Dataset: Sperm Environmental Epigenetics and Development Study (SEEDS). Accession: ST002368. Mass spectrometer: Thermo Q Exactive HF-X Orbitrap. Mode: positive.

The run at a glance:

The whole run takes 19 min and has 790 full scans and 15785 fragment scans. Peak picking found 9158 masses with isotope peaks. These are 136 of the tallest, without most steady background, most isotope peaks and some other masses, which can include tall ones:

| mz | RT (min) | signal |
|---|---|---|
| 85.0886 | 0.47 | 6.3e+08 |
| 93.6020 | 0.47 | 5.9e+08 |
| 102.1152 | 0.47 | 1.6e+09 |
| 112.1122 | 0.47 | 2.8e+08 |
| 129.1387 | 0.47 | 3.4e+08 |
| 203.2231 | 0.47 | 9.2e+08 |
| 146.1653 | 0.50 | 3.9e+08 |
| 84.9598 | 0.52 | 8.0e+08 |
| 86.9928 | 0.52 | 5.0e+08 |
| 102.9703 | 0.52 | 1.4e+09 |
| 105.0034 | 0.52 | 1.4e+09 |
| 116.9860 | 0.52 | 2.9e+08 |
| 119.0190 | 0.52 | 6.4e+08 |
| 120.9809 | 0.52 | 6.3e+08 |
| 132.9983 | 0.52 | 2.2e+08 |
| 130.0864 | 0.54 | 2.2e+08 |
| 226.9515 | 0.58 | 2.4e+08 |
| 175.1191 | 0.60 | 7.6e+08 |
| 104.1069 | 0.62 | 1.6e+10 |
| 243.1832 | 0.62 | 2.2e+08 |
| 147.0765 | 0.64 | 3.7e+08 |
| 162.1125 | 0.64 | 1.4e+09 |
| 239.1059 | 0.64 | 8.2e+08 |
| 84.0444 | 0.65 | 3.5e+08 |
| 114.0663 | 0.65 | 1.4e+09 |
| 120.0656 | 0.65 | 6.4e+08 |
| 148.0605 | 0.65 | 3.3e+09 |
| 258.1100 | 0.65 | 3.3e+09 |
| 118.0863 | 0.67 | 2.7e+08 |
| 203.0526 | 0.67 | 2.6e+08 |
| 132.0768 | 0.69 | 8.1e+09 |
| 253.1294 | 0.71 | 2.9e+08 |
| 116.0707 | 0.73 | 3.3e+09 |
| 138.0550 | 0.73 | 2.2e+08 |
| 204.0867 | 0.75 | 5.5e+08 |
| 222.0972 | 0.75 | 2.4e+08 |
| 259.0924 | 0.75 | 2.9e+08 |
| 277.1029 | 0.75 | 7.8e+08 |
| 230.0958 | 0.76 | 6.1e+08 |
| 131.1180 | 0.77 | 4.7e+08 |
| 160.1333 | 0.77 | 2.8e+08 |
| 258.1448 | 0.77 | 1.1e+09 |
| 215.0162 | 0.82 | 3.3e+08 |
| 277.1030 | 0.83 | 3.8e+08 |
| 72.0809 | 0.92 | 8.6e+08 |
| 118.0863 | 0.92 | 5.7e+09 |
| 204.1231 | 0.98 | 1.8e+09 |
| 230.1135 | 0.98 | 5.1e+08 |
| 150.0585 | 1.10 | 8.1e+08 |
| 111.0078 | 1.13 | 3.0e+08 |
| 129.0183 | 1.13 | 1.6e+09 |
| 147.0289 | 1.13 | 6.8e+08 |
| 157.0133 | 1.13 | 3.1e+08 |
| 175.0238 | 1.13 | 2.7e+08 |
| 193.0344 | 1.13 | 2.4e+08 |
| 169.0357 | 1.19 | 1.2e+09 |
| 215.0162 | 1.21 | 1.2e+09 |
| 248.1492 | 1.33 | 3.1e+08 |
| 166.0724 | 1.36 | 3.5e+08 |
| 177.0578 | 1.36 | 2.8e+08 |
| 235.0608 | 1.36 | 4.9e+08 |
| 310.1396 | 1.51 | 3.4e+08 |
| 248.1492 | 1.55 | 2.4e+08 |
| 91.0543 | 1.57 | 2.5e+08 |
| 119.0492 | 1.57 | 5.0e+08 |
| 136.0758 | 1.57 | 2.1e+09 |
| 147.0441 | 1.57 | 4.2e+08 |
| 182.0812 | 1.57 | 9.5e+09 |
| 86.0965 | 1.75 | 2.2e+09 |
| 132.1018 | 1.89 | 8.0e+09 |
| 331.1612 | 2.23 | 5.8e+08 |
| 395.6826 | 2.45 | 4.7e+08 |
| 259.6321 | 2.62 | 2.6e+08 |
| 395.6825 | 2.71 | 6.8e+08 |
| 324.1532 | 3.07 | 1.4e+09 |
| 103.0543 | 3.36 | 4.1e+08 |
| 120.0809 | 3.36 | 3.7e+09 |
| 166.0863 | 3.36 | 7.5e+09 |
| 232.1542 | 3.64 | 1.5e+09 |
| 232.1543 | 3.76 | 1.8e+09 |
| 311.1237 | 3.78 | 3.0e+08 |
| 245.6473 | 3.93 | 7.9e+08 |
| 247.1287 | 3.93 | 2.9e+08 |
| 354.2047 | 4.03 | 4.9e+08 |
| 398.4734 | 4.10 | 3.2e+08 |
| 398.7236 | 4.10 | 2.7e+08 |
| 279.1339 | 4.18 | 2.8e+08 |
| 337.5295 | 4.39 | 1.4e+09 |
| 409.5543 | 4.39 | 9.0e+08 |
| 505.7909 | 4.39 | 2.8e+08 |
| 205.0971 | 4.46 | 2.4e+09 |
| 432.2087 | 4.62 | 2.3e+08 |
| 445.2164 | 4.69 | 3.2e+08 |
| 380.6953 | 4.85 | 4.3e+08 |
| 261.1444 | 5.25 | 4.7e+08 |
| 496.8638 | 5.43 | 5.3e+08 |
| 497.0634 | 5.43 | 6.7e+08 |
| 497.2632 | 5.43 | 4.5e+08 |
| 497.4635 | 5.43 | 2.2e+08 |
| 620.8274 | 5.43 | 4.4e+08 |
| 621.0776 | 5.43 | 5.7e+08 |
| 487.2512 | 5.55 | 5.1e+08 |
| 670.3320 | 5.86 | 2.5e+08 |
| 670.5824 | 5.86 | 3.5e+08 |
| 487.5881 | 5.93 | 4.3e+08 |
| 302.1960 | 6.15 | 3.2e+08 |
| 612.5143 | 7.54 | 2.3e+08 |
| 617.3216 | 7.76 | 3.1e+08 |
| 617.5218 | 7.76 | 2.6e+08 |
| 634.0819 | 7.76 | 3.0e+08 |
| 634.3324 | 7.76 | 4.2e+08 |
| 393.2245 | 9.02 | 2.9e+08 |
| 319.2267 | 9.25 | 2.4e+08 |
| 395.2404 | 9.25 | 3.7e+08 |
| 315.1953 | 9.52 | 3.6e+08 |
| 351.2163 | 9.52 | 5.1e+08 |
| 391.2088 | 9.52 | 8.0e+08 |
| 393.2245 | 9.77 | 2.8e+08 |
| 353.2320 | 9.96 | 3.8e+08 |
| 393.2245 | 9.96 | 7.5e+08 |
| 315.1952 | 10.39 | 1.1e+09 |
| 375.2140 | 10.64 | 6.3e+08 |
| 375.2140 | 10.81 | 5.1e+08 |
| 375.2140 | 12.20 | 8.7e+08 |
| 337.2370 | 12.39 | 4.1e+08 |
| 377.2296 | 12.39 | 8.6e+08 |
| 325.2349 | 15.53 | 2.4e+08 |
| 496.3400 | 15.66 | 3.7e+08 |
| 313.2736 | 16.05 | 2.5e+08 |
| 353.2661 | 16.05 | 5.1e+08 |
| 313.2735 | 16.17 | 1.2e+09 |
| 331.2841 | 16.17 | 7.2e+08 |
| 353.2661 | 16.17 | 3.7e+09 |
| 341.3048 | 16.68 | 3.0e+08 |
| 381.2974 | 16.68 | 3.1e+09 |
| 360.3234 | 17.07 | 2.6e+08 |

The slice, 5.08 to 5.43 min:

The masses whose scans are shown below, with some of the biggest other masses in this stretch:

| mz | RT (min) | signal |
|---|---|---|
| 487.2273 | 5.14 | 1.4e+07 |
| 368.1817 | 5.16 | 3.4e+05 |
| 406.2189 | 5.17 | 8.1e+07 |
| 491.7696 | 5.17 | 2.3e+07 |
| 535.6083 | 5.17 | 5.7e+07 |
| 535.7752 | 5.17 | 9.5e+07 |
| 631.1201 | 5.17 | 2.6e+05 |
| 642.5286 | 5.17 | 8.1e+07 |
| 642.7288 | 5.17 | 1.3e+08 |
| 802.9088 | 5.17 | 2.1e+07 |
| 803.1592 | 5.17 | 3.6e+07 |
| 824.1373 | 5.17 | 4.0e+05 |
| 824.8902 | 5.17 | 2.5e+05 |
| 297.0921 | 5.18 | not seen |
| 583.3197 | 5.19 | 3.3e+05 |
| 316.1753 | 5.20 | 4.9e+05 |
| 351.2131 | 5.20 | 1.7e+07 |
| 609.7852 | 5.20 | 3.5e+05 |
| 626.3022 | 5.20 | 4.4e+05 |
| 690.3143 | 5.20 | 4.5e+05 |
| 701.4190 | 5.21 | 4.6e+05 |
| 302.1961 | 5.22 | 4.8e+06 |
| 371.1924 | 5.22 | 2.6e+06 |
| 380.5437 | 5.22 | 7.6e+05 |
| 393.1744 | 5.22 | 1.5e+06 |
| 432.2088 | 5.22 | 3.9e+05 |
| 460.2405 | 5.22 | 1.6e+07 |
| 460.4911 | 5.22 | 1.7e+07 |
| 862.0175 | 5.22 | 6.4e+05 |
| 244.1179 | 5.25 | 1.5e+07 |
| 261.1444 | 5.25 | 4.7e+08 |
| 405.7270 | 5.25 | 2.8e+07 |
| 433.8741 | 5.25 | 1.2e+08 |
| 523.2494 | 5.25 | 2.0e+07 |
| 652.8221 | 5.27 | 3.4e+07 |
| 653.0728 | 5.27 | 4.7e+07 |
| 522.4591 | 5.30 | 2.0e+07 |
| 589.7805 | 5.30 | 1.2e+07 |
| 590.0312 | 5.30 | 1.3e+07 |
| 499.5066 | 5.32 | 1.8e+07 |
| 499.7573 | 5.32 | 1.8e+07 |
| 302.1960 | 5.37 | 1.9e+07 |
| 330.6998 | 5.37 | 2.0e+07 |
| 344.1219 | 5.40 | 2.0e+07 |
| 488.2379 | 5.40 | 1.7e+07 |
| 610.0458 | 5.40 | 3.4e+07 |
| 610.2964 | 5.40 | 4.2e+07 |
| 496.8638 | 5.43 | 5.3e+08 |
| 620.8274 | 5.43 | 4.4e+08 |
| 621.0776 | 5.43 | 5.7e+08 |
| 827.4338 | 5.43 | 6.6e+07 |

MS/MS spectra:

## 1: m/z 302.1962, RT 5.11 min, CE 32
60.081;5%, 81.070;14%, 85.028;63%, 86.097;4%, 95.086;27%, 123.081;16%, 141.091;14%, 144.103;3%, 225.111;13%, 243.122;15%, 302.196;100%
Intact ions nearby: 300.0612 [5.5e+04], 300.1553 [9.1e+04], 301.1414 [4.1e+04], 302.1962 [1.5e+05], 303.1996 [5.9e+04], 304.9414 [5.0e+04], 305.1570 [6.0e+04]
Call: [M+H]+ of CAR 8:1;O, C15H27NO5 (rule-based lipid annotation).
Peak formulas, by exact mass:
- 60.081 = C3H10N+
- 81.070 = C6H9+
- 85.028 = C4H5O2+
- 86.097 = C5H12N+
- 95.086 = C7H11+
- 123.081 = C8H11O+
- 141.091 = C8H13O2+
- 144.103 = C7H14NO2+
- 302.196 = C15H28NO5+ (precursor)

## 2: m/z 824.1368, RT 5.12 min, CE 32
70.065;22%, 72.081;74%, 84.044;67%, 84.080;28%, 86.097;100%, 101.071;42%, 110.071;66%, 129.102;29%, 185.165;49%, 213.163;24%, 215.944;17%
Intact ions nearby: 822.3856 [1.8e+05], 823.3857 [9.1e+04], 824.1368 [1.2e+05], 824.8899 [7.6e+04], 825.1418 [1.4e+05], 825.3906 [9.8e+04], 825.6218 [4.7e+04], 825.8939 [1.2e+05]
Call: By mass alone: 129.102 C6H13N2O+, 110.071 C5H8N3+, 101.071 C4H9N2O+, 86.097 C5H12N+, 84.080 C5H10N+, 84.044 C4H6NO+, 72.081 C4H10N+, 70.065 C4H8N+. Often a marker: 110.071 (histidine immonium), 86.097 (leucine or isoleucine immonium), 84.080 (lysine or pipecolate immonium); isomers are possible. No confident formula. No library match.

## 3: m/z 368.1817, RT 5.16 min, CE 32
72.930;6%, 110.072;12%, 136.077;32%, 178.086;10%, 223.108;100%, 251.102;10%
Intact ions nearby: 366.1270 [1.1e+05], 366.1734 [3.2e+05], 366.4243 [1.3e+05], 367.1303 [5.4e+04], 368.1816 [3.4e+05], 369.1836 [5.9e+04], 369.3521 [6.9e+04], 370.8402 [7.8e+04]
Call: C17H26N3O6+; most likely C17H25N3O6 as [M+H]+. No structure assigned. Confidence 0.99.
Structure candidates for C17H25N3O6 [M+H]+, most likely first:
- Ser-Tyr-Val, CC(C)C(NC(=O)C(Cc1ccc(O)cc1)NC(=O)C(N)CO)C(=O)O 0.46
- Tyr-Ser-Val, CC(C)C(NC(=O)C(CO)NC(=O)C(N)Cc1ccc(O)cc1)C(=O)O 0.13
- not listed 0.41
Peak formulas, by exact mass:
- 110.072 = C5H8N3+
- 178.086 = C10H12NO2+
- 223.108 = C11H15N2O3+
- 251.102 = C12H15N2O4+

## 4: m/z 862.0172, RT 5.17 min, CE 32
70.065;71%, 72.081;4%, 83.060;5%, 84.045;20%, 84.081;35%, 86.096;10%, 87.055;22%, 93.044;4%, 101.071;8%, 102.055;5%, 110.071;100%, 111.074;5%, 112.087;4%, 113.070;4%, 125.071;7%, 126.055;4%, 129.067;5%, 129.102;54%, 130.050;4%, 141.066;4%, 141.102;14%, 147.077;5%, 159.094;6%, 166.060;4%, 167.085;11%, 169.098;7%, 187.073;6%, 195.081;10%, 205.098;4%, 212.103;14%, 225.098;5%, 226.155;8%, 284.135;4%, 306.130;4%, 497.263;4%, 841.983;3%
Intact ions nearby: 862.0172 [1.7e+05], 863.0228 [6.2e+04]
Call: By mass alone: 141.102 C7H13N2O+, 129.102 C6H13N2O+, 125.071 C6H9N2O+, 110.071 C5H8N3+, 101.071 C4H9N2O+, 87.055 C3H7N2O+, 86.096 C5H12N+, 84.081 C5H10N+, 84.045 C4H6NO+, 83.060 C4H7N2+, 70.065 C4H8N+. Often a marker: 110.071 (histidine immonium), 84.081 (lysine or pipecolate immonium), 84.045 (glutamate or glutamine fragment); isomers are possible. No confident formula. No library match.

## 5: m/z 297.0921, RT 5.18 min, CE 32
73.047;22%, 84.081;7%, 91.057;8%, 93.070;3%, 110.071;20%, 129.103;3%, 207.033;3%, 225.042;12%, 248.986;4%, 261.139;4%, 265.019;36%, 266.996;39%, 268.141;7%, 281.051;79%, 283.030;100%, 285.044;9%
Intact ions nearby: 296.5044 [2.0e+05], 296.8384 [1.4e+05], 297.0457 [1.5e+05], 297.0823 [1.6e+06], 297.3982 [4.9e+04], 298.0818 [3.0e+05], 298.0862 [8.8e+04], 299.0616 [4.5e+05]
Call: By mass alone: 110.071 C5H8N3+, 84.081 C5H10N+. Often a marker: 110.071 (histidine immonium); isomers are possible. No confident formula. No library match.

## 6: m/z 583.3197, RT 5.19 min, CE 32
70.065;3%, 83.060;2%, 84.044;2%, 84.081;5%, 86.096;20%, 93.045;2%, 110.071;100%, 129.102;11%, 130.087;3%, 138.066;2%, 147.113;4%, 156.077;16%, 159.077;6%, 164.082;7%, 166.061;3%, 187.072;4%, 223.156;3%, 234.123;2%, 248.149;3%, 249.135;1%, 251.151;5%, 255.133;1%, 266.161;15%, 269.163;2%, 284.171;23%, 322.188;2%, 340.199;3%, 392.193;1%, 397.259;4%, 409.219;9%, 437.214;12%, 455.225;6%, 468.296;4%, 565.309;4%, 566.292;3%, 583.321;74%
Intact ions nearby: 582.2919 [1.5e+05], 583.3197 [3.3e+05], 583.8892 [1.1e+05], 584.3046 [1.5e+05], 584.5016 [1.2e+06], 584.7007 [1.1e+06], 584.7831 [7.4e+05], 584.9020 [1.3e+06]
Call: C25H43N8O8+; most likely C25H42N8O8 as [M+H]+. No structure assigned. Confidence 1.00.
Peak formulas, by exact mass:
- 84.081 = C5H10N+
- 86.096 = C5H12N+
- 110.071 = C5H8N3+
- 129.102 = C6H13N2O+
- 147.113 = C6H15N2O2+
- 156.077 = C6H10N3O2+
- 159.077 = C6H11N2O3+
- 164.082 = C8H10N3O+
- 251.151 = C12H19N4O2+
- 409.219 = C18H29N6O5+
- 437.214 = C19H29N6O6+
- 455.225 = C19H31N6O7+
- 583.321 = C25H43N8O8+ (precursor)

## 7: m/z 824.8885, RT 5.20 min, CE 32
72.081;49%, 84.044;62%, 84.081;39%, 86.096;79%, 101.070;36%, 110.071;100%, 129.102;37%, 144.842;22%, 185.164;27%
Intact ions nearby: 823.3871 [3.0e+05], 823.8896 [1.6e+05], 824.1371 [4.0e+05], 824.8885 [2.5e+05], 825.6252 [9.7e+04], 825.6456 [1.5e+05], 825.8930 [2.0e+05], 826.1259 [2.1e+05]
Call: By mass alone: 129.102 C6H13N2O+, 110.071 C5H8N3+, 86.096 C5H12N+, 84.081 C5H10N+, 84.044 C4H6NO+, 72.081 C4H10N+. Often a marker: 110.071 (histidine immonium), 86.096 (leucine or isoleucine immonium), 84.081 (lysine or pipecolate immonium); isomers are possible. No confident formula. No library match.

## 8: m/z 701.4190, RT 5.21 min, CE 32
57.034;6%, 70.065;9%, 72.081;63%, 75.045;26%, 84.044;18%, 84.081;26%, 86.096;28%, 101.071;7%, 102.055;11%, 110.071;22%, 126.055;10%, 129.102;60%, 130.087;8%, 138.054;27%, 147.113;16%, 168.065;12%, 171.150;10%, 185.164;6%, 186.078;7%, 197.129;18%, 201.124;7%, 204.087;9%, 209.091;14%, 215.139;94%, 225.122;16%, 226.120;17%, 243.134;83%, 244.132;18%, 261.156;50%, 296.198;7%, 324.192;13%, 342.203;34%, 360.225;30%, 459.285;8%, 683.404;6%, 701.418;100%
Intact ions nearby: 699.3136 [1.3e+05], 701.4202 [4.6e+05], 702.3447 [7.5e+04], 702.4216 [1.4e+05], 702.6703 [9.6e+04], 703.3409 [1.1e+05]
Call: By mass alone: 171.150 C9H19N2O+, 168.065 C8H10NO3+, 147.113 C6H15N2O2+, 130.087 C6H12NO2+, 129.102 C6H13N2O+, 126.055 C6H8NO2+, 110.071 C5H8N3+, 102.055 C4H8NO2+, 101.071 C4H9N2O+, 86.096 C5H12N+, 84.081 C5H10N+, 84.044 C4H6NO+, 75.045 C3H7O2+, 72.081 C4H10N+, 70.065 C4H8N+, 57.034 C3H5O+. Often a marker: 110.071 (histidine immonium), 86.096 (leucine or isoleucine immonium), 84.081 (lysine or pipecolate immonium); isomers are possible. No confident formula. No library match.

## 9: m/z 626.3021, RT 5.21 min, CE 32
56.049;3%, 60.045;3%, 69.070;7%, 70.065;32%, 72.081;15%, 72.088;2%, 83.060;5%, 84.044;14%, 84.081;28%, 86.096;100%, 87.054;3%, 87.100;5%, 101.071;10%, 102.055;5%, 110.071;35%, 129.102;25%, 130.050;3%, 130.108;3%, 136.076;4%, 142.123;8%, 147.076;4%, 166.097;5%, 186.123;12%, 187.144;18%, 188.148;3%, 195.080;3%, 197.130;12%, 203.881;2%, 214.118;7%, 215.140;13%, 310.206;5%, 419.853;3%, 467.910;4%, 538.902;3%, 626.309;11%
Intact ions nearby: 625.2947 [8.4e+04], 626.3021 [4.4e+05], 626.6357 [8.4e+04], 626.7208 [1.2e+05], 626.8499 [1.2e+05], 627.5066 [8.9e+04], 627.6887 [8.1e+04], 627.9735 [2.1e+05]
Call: By mass alone: 142.123 C8H16NO+, 129.102 C6H13N2O+, 110.071 C5H8N3+, 101.071 C4H9N2O+, 86.096 C5H12N+, 84.081 C5H10N+, 84.044 C4H6NO+, 72.081 C4H10N+, 70.065 C4H8N+, 69.070 C5H9+. Often a marker: 110.071 (histidine immonium), 86.096 (leucine or isoleucine immonium), 84.081 (lysine or pipecolate immonium); isomers are possible. No confident formula. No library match. The spectrum may be mixed.

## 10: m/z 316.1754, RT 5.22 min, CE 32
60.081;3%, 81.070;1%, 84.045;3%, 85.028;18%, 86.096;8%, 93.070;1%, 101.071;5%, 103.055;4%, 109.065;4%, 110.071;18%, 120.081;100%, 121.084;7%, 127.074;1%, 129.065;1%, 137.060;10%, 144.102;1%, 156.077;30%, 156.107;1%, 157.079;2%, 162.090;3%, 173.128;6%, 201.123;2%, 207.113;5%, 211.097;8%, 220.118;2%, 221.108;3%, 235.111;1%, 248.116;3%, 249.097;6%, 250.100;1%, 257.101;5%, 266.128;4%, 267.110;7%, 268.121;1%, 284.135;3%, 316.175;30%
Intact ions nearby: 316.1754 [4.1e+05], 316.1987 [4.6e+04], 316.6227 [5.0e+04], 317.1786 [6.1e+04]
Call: A weak lead: CAR 8:2;O2, C15H25NO6, [M+H]+. Confidence 0.57.
Peak formulas, by exact mass:
- 85.028 = C4H5O2+
- 86.096 = C5H12N+
- 120.081 = C8H10N+
- 137.060 = C8H9O2+
- 211.097 = C11H15O4+
- 316.175 = C15H26NO6+ (precursor)

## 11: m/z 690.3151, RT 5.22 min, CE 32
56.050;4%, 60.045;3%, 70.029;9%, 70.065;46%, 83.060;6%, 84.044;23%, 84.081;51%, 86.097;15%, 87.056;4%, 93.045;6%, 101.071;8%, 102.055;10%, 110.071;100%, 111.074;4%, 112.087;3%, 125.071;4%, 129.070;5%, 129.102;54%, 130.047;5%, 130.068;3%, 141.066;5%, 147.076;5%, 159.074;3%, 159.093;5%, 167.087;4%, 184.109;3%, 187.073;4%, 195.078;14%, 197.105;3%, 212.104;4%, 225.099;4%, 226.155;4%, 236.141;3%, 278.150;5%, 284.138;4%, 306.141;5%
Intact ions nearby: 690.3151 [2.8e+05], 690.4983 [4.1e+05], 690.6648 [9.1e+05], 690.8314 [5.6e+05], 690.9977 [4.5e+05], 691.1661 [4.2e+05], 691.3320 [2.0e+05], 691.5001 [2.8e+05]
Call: By mass alone: 147.076 C5H11N2O3+, 141.066 C6H9N2O2+, 129.102 C6H13N2O+, 110.071 C5H8N3+, 102.055 C4H8NO2+, 101.071 C4H9N2O+, 93.045 C5H5N2+, 86.097 C5H12N+, 84.081 C5H10N+, 84.044 C4H6NO+, 83.060 C4H7N2+, 70.065 C4H8N+, 70.029 C3H4NO+. Often a marker: 110.071 (histidine immonium), 84.081 (lysine or pipecolate immonium), 84.044 (glutamate or glutamine fragment); isomers are possible. No confident formula. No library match. The spectrum may be mixed.

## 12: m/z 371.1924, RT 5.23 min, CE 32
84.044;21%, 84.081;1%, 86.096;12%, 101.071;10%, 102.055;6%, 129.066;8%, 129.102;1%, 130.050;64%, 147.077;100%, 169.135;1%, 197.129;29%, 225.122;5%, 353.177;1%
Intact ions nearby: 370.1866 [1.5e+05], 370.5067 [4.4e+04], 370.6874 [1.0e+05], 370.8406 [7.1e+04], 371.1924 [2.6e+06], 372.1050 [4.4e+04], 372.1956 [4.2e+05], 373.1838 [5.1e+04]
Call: C16H27N4O6+; most likely C16H26N4O6 as [M+H]+. No structure assigned. Confidence 0.81. Class: Carboxylic acids and derivatives.
Structure candidates for C16H26N4O6 [M+H]+, most likely first:
- CC(C)CC(NC(=O)C1CCC(=O)N1)C(=O)NC(CCC(N)=O)C(=O)O (in silico) 0.07
- CCC(C)C(NC(=O)C1CCC(=O)N1)C(=O)NC(CCC(N)=O)C(=O)O (in silico) 0.05
- not listed 0.88
Peak formulas, by exact mass:
- 84.044 = C4H6NO+
- 86.096 = C5H12N+
- 101.071 = C4H9N2O+
- 102.055 = C4H8NO2+
- 129.066 = C5H9N2O2+
- 130.050 = C5H8NO3+
- 147.077 = C5H11N2O3+
- 197.129 = C10H17N2O2+

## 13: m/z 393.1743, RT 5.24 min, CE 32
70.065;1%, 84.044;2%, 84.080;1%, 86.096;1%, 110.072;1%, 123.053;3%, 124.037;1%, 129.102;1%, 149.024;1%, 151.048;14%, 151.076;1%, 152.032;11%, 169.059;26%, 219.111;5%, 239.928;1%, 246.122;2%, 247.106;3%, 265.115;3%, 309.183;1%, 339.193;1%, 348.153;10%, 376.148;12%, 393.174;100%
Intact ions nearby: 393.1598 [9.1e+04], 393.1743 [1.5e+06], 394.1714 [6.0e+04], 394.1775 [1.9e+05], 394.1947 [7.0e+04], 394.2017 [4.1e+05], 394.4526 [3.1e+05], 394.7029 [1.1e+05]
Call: Appears at about the same time as scan 12, and together they fit one molecule, C16H26N4O6, as [M+H]+ there and [M+Na]+ here. That would make the ion C16H26N4NaO6+.
Peak formulas, by exact mass:
- 84.044 = C4H6NO+
- 84.080 = C5H10N+
- 86.096 = C5H12N+
- 110.072 = C5H8N3+
- 123.053 = C4H8N2NaO+
- 124.037 = C4H7NNaO2+
- 129.102 = C6H13N2O+
- 149.024 = C8H5O3+
- 151.048 = C5H8N2NaO2+
- 152.032 = C5H7NNaO3+
- 169.059 = C5H10N2NaO3+
- 219.111 = C10H16N2NaO2+
- 246.122 = C11H17N3NaO2+
- 247.106 = C11H16N2NaO3+
- 348.153 = C15H23N3NaO5+ (loss of CH3NO)
- 376.148 = C16H23N3NaO6+ (loss of NH3)
- 393.174 = C16H26N4NaO6+ (precursor)

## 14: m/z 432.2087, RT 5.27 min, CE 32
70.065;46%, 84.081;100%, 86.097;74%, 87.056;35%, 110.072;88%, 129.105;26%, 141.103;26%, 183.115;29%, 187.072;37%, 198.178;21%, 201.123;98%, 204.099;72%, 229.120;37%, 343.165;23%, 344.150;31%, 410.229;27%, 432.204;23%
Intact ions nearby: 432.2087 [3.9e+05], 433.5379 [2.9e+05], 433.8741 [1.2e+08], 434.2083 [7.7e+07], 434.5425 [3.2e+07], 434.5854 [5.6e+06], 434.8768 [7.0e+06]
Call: C17H30N5O8+; most likely C17H29N5O8 as [M+H]+. No structure assigned. Confidence 0.93.
Peak formulas, by exact mass:
- 70.065 = C4H8N+
- 84.081 = C5H10N+
- 86.097 = C5H12N+
- 87.056 = C3H7N2O+
- 110.072 = C5H8N3+
- 141.103 = C7H13N2O+
- 187.072 = C7H11N2O4+
- 201.123 = C9H17N2O3+
- 204.099 = C7H14N3O4+
- 343.165 = C17H21N5O3+•

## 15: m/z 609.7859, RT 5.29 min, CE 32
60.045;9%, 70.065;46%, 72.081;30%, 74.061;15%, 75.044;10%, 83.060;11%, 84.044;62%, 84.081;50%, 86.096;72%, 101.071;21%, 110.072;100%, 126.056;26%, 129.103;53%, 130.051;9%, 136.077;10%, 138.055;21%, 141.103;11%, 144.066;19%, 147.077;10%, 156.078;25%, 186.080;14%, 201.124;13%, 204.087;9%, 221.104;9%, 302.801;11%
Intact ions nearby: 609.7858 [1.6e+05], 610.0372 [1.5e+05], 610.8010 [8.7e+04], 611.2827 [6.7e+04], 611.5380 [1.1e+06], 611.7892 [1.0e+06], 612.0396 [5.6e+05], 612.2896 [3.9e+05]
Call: By mass alone: 147.077 C5H11N2O3+, 144.066 C6H10NO3+, 141.103 C7H13N2O+, 138.055 C7H8NO2+, 129.103 C6H13N2O+, 110.072 C5H8N3+, 101.071 C4H9N2O+, 86.096 C5H12N+, 84.081 C5H10N+, 84.044 C4H6NO+, 83.060 C4H7N2+, 75.044 C3H7O2+, 74.061 C3H8NO+, 72.081 C4H10N+, 70.065 C4H8N+, 60.045 C2H6NO+. Often a marker: 110.072 (histidine immonium), 86.096 (leucine or isoleucine immonium), 84.081 (lysine or pipecolate immonium); isomers are possible. No confident formula. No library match.

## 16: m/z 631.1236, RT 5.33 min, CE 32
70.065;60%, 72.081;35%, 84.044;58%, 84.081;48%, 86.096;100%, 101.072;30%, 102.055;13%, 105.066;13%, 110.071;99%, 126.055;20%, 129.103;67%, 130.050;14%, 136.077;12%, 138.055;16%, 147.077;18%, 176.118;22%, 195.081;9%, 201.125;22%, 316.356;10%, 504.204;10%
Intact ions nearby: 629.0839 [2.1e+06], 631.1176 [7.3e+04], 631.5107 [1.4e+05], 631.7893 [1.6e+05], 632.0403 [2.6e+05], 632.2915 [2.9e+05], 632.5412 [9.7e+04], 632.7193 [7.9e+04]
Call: By mass alone: 147.077 C5H11N2O3+, 138.055 C7H8NO2+, 130.050 C5H8NO3+, 129.103 C6H13N2O+, 126.055 C6H8NO2+, 110.071 C5H8N3+, 105.066 C3H9N2O2+, 102.055 C4H8NO2+, 101.072 C4H9N2O+, 86.096 C5H12N+, 84.081 C5H10N+, 84.044 C4H6NO+, 72.081 C4H10N+, 70.065 C4H8N+. Often a marker: 110.071 (histidine immonium), 86.096 (leucine or isoleucine immonium), 84.081 (lysine or pipecolate immonium); isomers are possible. No confident formula. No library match. The spectrum may be mixed.

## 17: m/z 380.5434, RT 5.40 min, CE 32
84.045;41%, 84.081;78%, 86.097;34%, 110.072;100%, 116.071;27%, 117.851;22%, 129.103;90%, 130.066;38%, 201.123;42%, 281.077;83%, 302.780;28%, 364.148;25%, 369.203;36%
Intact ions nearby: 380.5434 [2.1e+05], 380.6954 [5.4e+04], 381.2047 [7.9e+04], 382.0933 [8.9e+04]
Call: By mass alone: 129.103 C6H13N2O+, 116.071 C5H10NO2+, 110.072 C5H8N3+, 86.097 C5H12N+, 84.081 C5H10N+, 84.045 C4H6NO+. Often a marker: 110.072 (histidine immonium), 86.097 (leucine or isoleucine immonium), 84.081 (lysine or pipecolate immonium); isomers are possible. No confident formula. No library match.

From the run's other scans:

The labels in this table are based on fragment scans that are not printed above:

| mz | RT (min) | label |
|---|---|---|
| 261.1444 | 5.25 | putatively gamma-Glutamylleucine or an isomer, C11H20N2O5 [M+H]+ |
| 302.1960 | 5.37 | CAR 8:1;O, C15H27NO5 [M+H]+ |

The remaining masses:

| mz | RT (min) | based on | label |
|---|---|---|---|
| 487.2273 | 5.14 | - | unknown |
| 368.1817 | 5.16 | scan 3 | probably C17H25N3O6 [M+H]+ |
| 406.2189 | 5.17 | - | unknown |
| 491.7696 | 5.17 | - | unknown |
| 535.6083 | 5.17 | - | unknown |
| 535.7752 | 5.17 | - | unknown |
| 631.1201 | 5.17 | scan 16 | unknown |
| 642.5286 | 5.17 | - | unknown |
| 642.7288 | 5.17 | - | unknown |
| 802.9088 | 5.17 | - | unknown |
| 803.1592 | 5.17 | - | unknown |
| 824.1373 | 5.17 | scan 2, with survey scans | probably an isotope peak of 823.6365 |
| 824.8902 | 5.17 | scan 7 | unknown |
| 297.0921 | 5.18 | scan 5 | unknown |
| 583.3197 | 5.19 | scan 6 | probably C25H42N8O8 [M+H]+ |
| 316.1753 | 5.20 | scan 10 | tentatively CAR 8:2;O2, C15H25NO6 [M+H]+ |
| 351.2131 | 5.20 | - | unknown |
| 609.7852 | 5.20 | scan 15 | unknown |
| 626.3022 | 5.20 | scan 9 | unknown |
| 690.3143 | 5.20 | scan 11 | unknown |
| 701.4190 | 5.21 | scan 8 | unknown |
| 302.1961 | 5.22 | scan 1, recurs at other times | CAR 8:1;O, C15H27NO5 [M+H]+ (perhaps background, or a peak's tail) |
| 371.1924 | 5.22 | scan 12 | probably C16H26N4O6 [M+H]+ |
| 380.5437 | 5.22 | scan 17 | unknown |
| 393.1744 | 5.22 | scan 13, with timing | probably [M+Na]+ of the molecule that gives 371.1924 (C16H26N4O6) |
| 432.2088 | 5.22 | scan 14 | probably C17H29N5O8 [M+H]+ |
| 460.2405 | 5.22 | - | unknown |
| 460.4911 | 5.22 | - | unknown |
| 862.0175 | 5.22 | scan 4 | unknown |
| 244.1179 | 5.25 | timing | probably [M+H-NH3]+ of the molecule that gives 261.1444 (putatively gamma-Glutamylleucine or an isomer) |
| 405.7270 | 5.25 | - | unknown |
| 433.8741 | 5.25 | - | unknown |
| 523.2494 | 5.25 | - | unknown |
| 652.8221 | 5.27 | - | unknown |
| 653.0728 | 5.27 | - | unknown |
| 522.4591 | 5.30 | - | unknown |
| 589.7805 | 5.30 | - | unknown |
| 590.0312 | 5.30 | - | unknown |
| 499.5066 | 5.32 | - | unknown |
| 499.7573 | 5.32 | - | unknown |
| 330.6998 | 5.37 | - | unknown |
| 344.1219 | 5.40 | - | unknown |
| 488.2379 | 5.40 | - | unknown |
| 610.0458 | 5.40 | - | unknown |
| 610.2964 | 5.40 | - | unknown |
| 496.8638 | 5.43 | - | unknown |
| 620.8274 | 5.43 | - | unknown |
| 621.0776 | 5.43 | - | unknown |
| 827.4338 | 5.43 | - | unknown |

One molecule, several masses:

- At 5.22 min, 2 masses probably come from one molecule, C16H26N4O6: 371.1924 [M+H]+ and 393.1744 [M+Na]+.
- At 5.25 min, 2 masses probably come from one molecule, putatively gamma-Glutamylleucine or an isomer (C11H20N2O5): 261.1444 [M+H]+ and 244.1179 [M+H-NH3]+.